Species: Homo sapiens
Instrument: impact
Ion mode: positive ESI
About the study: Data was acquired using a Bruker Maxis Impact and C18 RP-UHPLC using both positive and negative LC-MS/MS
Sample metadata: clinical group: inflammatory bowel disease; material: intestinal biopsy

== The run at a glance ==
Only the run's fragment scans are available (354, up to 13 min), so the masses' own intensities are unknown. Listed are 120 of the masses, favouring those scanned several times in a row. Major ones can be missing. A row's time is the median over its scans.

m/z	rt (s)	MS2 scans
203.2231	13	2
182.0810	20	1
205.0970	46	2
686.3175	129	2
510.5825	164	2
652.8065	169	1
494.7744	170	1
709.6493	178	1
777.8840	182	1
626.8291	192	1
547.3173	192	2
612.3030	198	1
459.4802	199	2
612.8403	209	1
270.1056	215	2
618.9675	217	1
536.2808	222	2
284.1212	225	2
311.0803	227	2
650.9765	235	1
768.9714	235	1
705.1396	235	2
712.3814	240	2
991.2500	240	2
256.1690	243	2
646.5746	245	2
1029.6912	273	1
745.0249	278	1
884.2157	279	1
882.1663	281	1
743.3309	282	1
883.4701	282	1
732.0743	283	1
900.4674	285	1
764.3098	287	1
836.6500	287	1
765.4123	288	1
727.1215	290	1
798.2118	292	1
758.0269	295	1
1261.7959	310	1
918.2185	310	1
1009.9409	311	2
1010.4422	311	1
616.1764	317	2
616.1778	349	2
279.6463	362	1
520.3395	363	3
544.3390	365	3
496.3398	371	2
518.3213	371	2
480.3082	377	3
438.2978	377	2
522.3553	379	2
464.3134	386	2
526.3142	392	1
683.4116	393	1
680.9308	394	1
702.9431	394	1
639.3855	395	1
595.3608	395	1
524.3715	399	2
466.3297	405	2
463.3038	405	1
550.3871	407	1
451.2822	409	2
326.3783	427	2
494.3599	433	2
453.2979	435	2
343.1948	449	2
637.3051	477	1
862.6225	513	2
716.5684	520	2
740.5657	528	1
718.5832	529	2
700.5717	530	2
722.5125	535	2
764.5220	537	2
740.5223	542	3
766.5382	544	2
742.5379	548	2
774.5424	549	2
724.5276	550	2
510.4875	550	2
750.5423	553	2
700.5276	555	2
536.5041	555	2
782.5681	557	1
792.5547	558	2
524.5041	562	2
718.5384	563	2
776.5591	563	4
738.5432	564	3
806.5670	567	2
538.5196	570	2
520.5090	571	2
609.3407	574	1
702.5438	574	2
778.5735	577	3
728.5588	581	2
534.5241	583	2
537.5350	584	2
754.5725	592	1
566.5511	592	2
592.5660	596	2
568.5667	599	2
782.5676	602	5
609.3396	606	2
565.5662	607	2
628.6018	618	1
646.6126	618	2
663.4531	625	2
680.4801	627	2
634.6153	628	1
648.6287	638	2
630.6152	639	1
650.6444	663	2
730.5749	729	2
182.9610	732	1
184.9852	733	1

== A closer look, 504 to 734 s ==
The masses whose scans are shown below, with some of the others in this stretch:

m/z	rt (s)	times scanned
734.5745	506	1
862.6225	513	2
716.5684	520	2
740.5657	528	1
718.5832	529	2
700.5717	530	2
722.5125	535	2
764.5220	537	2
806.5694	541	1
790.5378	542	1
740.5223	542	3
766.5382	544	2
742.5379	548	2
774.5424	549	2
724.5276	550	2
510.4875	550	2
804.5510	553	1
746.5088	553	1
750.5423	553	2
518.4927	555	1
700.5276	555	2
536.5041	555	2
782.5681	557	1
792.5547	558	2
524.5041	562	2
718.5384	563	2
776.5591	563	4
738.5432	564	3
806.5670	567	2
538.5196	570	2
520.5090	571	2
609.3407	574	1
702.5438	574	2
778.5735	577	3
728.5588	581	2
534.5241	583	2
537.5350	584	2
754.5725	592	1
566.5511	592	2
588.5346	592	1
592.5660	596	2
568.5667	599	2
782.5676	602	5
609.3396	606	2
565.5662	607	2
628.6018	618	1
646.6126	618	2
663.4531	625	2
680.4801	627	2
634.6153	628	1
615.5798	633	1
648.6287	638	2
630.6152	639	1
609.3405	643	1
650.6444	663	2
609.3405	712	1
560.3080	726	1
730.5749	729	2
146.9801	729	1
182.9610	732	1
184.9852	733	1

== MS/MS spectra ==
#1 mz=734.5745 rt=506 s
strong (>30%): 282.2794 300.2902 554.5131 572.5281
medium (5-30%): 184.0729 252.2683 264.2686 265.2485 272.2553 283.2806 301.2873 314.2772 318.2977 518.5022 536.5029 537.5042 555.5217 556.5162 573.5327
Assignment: Ion C40H80NO10+, likely [M+H]+ of C40H79NO10; structure open. Estimated probability 0.99.
Peak assignments:
  252.2683 C17H34N+
  264.2686 C18H34N+
  282.2794 C18H36NO+
  300.2902 C18H38NO2+
  301.2873 C22H37+
  536.5029 C34H66NO3+
  537.5042 C38H65O+
  554.5131 C34H68NO4+

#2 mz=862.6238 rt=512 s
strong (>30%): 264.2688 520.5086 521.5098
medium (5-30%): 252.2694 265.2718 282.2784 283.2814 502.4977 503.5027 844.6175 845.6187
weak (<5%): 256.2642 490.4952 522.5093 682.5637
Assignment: Hex2Cer 18:1;O2/16:0, C46H87NO13, [M+H]+ (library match). Double-bond positions are not determined. Class: dihexosylceramide.
Peak assignments:
  252.2694 C17H34N+
  256.2642 C16H34NO+
  264.2688 C18H34N+
  282.2784 C18H36NO+
  502.4977 C34H64NO+
  520.5086 C34H66NO2+
  682.5637 C40H76NO7+
  844.6175 C46H86NO12+ (H2O lost)

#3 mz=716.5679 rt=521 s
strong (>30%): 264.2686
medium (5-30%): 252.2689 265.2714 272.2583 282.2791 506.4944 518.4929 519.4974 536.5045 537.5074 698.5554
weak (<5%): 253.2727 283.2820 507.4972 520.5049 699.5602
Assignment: Ion C40H78NO9+, likely [M+H]+ of C40H77NO9; structure open. Estimated probability 1.00. Class: Sphingolipids.
Peak assignments:
  252.2689 C17H34N+
  264.2686 C18H34N+
  272.2583 C16H34NO2+
  282.2791 C18H36NO+
  506.4944 C33H64NO2+
  518.4929 C34H64NO2+
  536.5045 C34H66NO3+
  698.5554 C40H76NO8+ (H2O lost)

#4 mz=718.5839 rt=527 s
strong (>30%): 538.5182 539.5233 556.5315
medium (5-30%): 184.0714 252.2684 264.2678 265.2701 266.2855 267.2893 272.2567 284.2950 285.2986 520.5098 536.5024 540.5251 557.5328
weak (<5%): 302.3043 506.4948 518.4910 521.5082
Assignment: Probably HexCer 34:0;O3, C40H79NO9, as [M+H]+. Estimated probability 0.77.
Peak assignments:
  252.2684 C17H34N+
  264.2678 C18H34N+
  284.2950 C18H38NO+
  302.3043 C18H40NO2+
  520.5098 C34H66NO2+
  536.5024 C34H66NO3+
  538.5182 C34H68NO3+
  556.5315 C34H70NO4+

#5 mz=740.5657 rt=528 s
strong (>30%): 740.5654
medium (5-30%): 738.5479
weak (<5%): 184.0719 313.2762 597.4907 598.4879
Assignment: Comes out with scan 4, and the two masses fit one molecule, C40H79NO9, as [M+H]+ there and [M+Na]+ here. So this ion is probably C40H79NNaO9+.

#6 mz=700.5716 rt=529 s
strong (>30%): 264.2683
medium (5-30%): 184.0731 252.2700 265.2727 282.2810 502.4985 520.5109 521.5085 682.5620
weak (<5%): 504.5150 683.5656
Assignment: Comes out with scan 4, and the two masses fit one molecule, C40H79NO9, as [M+H]+ there and [M+H-H2O]+ here. Going by this scan only: Lipid: HexCer 18:1;O2/16:0 (C40H77NO8, [M+H]+).
Peak assignments:
  264.2683 C18H34N+
  502.4985 C34H64NO+
  520.5109 C34H66NO2+
  521.5085 C38H65+
  682.5620 C40H76NO7+ (H2O lost)

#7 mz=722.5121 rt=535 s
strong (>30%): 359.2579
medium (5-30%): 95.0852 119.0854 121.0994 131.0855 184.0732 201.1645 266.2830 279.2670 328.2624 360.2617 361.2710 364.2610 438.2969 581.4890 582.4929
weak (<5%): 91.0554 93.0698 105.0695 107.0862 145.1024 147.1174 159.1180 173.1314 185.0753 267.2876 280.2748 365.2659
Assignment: Ion formula C41H73NO7P+; adduct and structure open. Estimated probability 1.00. Class: Glycerophospholipids.
Peak assignments:
  93.0698 C7H9+
  95.0852 C7H11+
  119.0854 C9H11+
  131.0855 C10H11+
  147.1174 C11H15+
  173.1314 C13H17+
  184.0732 C5H15NO4P+
  201.1645 C15H21+
  266.2830 C18H36N+
  279.2670 C19H35O+
  328.2624 C22H34NO+
  359.2579 C23H35O3+
  364.2610 C18H39NO4P+
  438.2969 C21H45NO6P+

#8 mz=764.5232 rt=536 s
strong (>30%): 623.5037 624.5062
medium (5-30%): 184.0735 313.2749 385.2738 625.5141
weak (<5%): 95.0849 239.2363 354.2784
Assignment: Ion formula C43H75NO8P+; adduct and structure open. Estimated probability 0.99. Class: Glycerophospholipids.
Peak assignments:
  184.0735 C5H15NO4P+
  313.2749 C19H37O3+
  385.2738 C25H37O3+
  623.5037 C41H67O4+

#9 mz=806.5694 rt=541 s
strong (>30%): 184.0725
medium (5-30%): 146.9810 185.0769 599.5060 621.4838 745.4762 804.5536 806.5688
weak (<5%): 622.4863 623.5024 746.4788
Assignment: Ion C46H81NO8P+, likely [M+H]+ of C46H80NO8P; structure open. Estimated probability 0.94. Class: Glycerophospholipids.
Peak assignments:
  184.0725 C5H15NO4P+
  621.4838 C34H70O7P+
  806.5688 C46H81NO8P+ precursor

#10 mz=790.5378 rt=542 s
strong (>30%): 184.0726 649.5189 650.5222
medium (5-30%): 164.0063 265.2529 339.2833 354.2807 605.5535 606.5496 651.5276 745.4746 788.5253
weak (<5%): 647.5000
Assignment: Ion formula C45H77NO8P+; adduct and structure open. Estimated probability 1.00. Class: Glycerophospholipids.
Peak assignments:
  184.0726 C5H15NO4P+
  265.2529 C18H33O+
  605.5535 C42H71NO+•
  649.5189 C43H69O4+

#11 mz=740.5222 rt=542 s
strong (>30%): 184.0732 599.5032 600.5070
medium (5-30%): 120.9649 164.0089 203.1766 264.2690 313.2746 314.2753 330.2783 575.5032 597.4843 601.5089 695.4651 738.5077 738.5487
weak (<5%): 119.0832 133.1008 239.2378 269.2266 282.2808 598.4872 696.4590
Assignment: Ion formula C41H75NO8P+; adduct and structure open. Estimated probability 1.00. Class: Glycerophospholipids.
Peak assignments:
  133.1008 C10H13+
  184.0732 C5H15NO4P+
  264.2690 C18H34N+
  313.2746 C19H37O3+
  330.2783 C22H36NO+
  575.5032 C37H67O4+
  599.5032 C39H67O4+
  695.4651 C39H68O8P+ (C2H7N lost)

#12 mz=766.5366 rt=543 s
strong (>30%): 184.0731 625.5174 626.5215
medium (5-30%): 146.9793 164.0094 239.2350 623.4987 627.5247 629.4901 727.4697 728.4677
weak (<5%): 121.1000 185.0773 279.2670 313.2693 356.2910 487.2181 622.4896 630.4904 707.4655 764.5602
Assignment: Ion formula C43H77NO8P+; adduct and structure open. Estimated probability 0.98. Class: Glycerophospholipids.
Peak assignments:
  184.0731 C5H15NO4P+
  623.4987 C34H72O7P+
  625.5174 C41H69O4+
  629.4901 C36H70O6P+
  707.4655 C40H68O8P+ (C3H9N lost)

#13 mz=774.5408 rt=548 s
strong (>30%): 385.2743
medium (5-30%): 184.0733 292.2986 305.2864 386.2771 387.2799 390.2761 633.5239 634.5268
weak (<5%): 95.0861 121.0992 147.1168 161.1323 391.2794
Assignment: Ion formula C45H77NO7P+; adduct and structure open. Estimated probability 1.00. Class: Glycerophospholipids.
Peak assignments:
  95.0861 C7H11+
  184.0733 C5H15NO4P+
  292.2986 C20H38N+
  385.2743 C25H37O3+
  390.2761 C20H41NO4P+
  633.5239 C43H69O3+

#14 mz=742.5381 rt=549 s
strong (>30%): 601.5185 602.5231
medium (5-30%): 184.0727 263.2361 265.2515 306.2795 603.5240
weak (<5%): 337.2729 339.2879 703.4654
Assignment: Ion formula C41H77NO8P+; adduct and structure open. Estimated probability 1.00. Class: Glycerophospholipids.
Peak assignments:
  184.0727 C5H15NO4P+
  263.2361 C18H31O+
  265.2515 C18H33O+
  306.2795 C20H36NO+
  337.2729 C21H37O3+
  601.5185 C39H69O4+

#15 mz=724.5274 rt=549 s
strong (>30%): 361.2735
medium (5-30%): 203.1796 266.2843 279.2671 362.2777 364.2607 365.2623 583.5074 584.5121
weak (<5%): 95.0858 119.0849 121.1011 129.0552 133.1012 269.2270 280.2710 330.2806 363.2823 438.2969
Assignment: Tentatively the lipid PE O-36:5 (C41H74NO7P, [M+H]+). Estimated probability 0.55.
Peak assignments:
  121.1011 C9H13+
  203.1796 C15H23+
  266.2843 C18H36N+
  279.2671 C19H35O+
  361.2735 C23H37O3+
  364.2607 C18H39NO4P+
  583.5074 C39H67O3+

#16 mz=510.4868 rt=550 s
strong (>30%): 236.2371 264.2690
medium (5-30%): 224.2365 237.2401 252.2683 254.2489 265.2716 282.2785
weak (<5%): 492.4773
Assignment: Cer 32:1;O2, C32H63NO3, [M+H]+; ceramide by its class-specific fragments. Only the total of carbons and double bonds is known.
Peak assignments:
  224.2365 C15H30N+
  236.2371 C16H30N+
  252.2683 C17H34N+
  254.2489 C16H32NO+
  264.2690 C18H34N+
  282.2785 C18H36NO+

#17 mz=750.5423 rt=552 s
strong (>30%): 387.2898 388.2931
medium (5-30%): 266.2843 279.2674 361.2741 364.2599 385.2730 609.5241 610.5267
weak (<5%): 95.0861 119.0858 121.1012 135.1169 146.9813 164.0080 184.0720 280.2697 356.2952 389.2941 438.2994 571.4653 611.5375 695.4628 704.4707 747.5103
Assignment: Tentatively the lipid PE O-38:6 (C43H76NO7P, [M+H]+). Estimated probability 0.54.
Peak assignments:
  121.1012 C9H13+
  266.2843 C18H36N+
  279.2674 C19H35O+
  361.2741 C23H37O3+
  364.2599 C18H39NO4P+
  385.2730 C25H37O3+
  387.2898 C25H39O3+
  609.5241 C41H69O3+
  611.5375 C41H71O3+

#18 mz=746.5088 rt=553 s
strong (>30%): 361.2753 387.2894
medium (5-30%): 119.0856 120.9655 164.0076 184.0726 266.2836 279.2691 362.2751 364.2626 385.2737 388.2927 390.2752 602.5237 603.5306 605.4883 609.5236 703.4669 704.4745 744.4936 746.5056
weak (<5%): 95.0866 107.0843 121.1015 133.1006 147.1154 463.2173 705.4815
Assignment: Elutes with scan 15, and together they fit one molecule, C41H74NO7P, as [M+H]+ there and [M+Na]+ here. So this ion is probably C41H74NNaO7P+.
Peak assignments:
  119.0856 C9H11+
  121.1015 C9H13+
  133.1006 C10H13+
  164.0076 C2H8NNaO4P+
  266.2836 C18H36N+
  279.2691 C19H35O+
  385.2737 C25H37O3+
  387.2894 C25H39O3+
  603.5306 C37H72NaO4+
  605.4883 C39H66NaO3+
  703.4669 C39H69NaO7P+ (C2H5N lost)
  746.5056 C41H74NNaO7P+ precursor

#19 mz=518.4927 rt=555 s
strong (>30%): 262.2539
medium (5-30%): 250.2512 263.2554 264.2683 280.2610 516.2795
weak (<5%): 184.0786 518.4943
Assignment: Ion C34H64NO2+, likely [M+H-H2O]+ of C34H65NO3; structure open. A better scan would help confirm this. Estimated probability 0.93.
Peak assignments:
  262.2539 C18H32N+
  264.2683 C18H34N+
  518.4943 C34H64NO2+ precursor

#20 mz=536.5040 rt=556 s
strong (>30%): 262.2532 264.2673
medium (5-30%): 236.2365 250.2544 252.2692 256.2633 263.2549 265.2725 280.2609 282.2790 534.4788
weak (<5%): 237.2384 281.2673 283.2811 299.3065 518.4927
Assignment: Comes out with scan 19, and the two masses fit one molecule, C34H65NO3, as [M+H-H2O]+ there and [M+H]+ here. ceramide; Cer 34:2;O2; C34H65NO3; [M+H]+.
Peak assignments:
  236.2365 C16H30N+
  252.2692 C17H34N+
  256.2633 C16H34NO+
  262.2532 C18H32N+
  264.2673 C18H34N+
  282.2790 C18H36NO+
  518.4927 C34H64NO2+ (H2O lost)

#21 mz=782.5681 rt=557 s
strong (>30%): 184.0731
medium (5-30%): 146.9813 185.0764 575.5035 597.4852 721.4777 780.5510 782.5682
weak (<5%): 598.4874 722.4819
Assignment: Best ion formula, uncertain: C44H81NO8P+. Estimated probability 0.70. Class: Glycerophospholipids.
Peak assignments:
  184.0731 C5H15NO4P+
  575.5035 C37H67O4+
  782.5682 C44H81NO8P+ precursor

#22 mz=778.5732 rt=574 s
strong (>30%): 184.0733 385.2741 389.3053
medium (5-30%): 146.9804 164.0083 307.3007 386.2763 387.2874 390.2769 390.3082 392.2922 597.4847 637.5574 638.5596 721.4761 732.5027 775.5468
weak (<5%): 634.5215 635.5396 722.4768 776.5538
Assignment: Best ion formula, uncertain: C45H81NO7P+. Estimated probability 0.69.
Peak assignments:
  184.0733 C5H15NO4P+
  307.3007 C21H39O+
  385.2741 C25H37O3+
  387.2874 C25H39O3+
  389.3053 C25H41O3+
  392.2922 C20H43NO4P+
  637.5574 C43H73O3+

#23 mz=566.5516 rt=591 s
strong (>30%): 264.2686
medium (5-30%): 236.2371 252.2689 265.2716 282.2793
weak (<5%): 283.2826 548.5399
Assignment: Cer 18:1;O2/18:0, C36H71NO3, [M+H]+; ceramide by its class-specific fragments.
Peak assignments:
  236.2371 C16H30N+
  252.2689 C17H34N+
  264.2686 C18H34N+
  282.2793 C18H36NO+

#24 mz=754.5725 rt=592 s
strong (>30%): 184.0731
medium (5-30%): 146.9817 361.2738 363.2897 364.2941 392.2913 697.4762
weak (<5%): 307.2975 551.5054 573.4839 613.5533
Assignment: Best ion formula, uncertain: C43H81NO7P+.
Peak assignments:
  184.0731 C5H15NO4P+
  361.2738 C23H37O3+
  363.2897 C23H39O3+
  392.2913 C20H43NO4P+
  613.5533 C41H73O3+

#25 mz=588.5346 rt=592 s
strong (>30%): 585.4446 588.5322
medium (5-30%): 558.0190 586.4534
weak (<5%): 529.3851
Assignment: Elutes with scan 23, and together they fit one molecule, C36H71NO3, as [M+H]+ there and [M+Na]+ here. The ion is then C36H71NNaO3+.

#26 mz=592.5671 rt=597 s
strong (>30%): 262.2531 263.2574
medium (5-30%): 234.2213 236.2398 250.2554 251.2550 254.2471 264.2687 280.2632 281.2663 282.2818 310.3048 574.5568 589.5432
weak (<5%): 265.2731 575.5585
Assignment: Tentatively the lipid Cer 38:2;O2 (C38H73NO3, [M+H]+). Estimated probability 0.68.
Peak assignments:
  234.2213 C16H28N+
  254.2471 C16H32NO+
  262.2531 C18H32N+
  264.2687 C18H34N+
  280.2632 C18H34NO+
  574.5568 C38H72NO2+ (H2O lost)

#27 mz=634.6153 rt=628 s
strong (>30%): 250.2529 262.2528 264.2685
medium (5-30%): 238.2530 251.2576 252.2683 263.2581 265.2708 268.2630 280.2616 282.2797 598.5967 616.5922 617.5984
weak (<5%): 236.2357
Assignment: Cer 41:2;O2, C41H79NO3, [M+H]+; ceramide by its class-specific fragments.
Peak assignments:
  238.2530 C16H32N+
  250.2529 C17H32N+
  252.2683 C17H34N+
  262.2528 C18H32N+
  264.2685 C18H34N+
  268.2630 C17H34NO+
  282.2797 C18H36NO+

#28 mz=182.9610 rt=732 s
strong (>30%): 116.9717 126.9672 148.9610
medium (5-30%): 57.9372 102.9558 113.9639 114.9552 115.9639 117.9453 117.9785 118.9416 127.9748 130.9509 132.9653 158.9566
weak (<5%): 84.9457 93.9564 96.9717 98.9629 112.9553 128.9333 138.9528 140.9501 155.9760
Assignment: Reads as inorganic or metal-containing ion. Estimated probability 0.80.

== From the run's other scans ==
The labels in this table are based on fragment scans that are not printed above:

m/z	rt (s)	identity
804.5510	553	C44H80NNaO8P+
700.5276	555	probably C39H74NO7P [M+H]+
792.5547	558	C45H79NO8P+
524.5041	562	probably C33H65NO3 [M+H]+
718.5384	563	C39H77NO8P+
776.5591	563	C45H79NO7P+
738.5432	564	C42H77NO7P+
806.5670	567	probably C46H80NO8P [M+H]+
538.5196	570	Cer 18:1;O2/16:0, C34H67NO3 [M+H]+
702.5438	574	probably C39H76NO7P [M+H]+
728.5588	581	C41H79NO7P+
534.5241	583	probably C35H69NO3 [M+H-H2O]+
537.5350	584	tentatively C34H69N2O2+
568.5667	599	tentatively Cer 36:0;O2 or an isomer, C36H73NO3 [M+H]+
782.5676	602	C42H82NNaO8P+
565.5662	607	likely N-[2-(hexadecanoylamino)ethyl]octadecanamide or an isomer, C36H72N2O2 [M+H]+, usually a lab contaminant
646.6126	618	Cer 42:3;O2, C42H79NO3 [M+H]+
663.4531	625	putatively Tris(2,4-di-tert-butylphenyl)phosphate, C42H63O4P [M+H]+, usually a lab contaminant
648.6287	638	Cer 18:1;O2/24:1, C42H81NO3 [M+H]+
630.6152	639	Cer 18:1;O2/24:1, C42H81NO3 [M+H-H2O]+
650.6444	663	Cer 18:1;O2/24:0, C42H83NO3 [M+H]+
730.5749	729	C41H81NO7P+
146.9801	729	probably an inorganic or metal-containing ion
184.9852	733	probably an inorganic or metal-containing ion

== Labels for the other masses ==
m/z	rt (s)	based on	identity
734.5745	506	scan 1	probably C40H79NO10 [M+H]+
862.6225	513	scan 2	putatively Hex2Cer 18:1;O2/16:0, C46H87NO13 [M+H]+
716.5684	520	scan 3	probably C40H77NO9 [M+H]+
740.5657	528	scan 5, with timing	probably [M+Na]+ of the molecule that gives 718.5832 (likely HexCer 34:0;O3)
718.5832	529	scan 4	likely HexCer 34:0;O3, C40H79NO9 [M+H]+
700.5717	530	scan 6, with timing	HexCer 18:1;O2/16:0, C40H77NO8 [M+H]+, though it may just be [M+H-H2O]+ of the molecule that gives 718.5832 (likely HexCer 34:0;O3)
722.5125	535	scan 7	C41H73NO7P+
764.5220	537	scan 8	C43H75NO8P+
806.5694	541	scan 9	probably C46H80NO8P [M+H]+
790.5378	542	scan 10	C45H77NO8P+
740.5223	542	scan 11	C41H75NO8P+
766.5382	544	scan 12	C43H77NO8P+
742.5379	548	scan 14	C41H77NO8P+
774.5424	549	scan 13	C45H77NO7P+
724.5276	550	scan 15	tentatively PE O-36:5, C41H74NO7P [M+H]+
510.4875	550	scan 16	Cer 32:1;O2, C32H63NO3 [M+H]+
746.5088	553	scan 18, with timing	probably [M+Na]+ of the molecule that gives 724.5276 (tentatively PE O-36:5)
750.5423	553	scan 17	tentatively PE O-38:6, C43H76NO7P [M+H]+
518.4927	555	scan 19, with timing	probably [M+H-H2O]+ of the molecule that gives 536.5041 (Cer 34:2;O2)
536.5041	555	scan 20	Cer 34:2;O2, C34H65NO3 [M+H]+
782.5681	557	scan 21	tentatively C44H81NO8P+
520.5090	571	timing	probably [M+H-H2O]+ of the molecule that gives 538.5196 (Cer 18:1;O2/16:0)
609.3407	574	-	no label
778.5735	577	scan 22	tentatively C45H81NO7P+
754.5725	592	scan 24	tentatively C43H81NO7P+
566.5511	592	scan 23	Cer 18:1;O2/18:0, C36H71NO3 [M+H]+
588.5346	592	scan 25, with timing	probably [M+Na]+ of the molecule that gives 566.5511 (Cer 18:1;O2/18:0)
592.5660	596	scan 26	tentatively Cer 38:2;O2, C38H73NO3 [M+H]+
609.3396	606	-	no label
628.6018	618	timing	probably [M+H-H2O]+ of the molecule that gives 646.6126 (Cer 42:3;O2)
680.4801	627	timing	probably [M+NH4]+ of the molecule that gives 663.4531 (putatively Tris(2,4-di-tert-butylphenyl)phosphate), usually a lab contaminant
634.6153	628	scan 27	Cer 41:2;O2, C41H79NO3 [M+H]+
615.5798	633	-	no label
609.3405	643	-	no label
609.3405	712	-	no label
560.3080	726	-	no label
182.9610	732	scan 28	probably an inorganic or metal-containing ion

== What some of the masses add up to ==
- At 529 s, 2 masses probably come from one molecule, likely HexCer 34:0;O3 (C40H79NO9): 718.5832 [M+H]+ and 740.5657 [M+Na]+.
- At 550 s, 2 masses probably come from one molecule, tentatively PE O-36:5 (C41H74NO7P): 724.5276 [M+H]+ and 746.5088 [M+Na]+.
- At 555 s, 2 masses probably come from one molecule, Cer 34:2;O2 (C34H65NO3): 536.5041 [M+H]+ and 518.4927 [M+H-H2O]+.
- At 570 s, 2 masses probably come from one molecule, Cer 18:1;O2/16:0 (C34H67NO3): 538.5196 [M+H]+ and 520.5090 [M+H-H2O]+.
- At 592 s, 2 masses probably come from one molecule, Cer 18:1;O2/18:0 (C36H71NO3): 566.5511 [M+H]+ and 588.5346 [M+Na]+.
- At 618 s, 2 masses probably come from one molecule, Cer 42:3;O2 (C42H79NO3): 646.6126 [M+H]+ and 628.6018 [M+H-H2O]+.
- At 625 s, 2 masses probably come from one molecule, putatively Tris(2,4-di-tert-butylphenyl)phosphate (C42H63O4P), usually a lab contaminant: 663.4531 [M+H]+ and 680.4801 [M+NH4]+.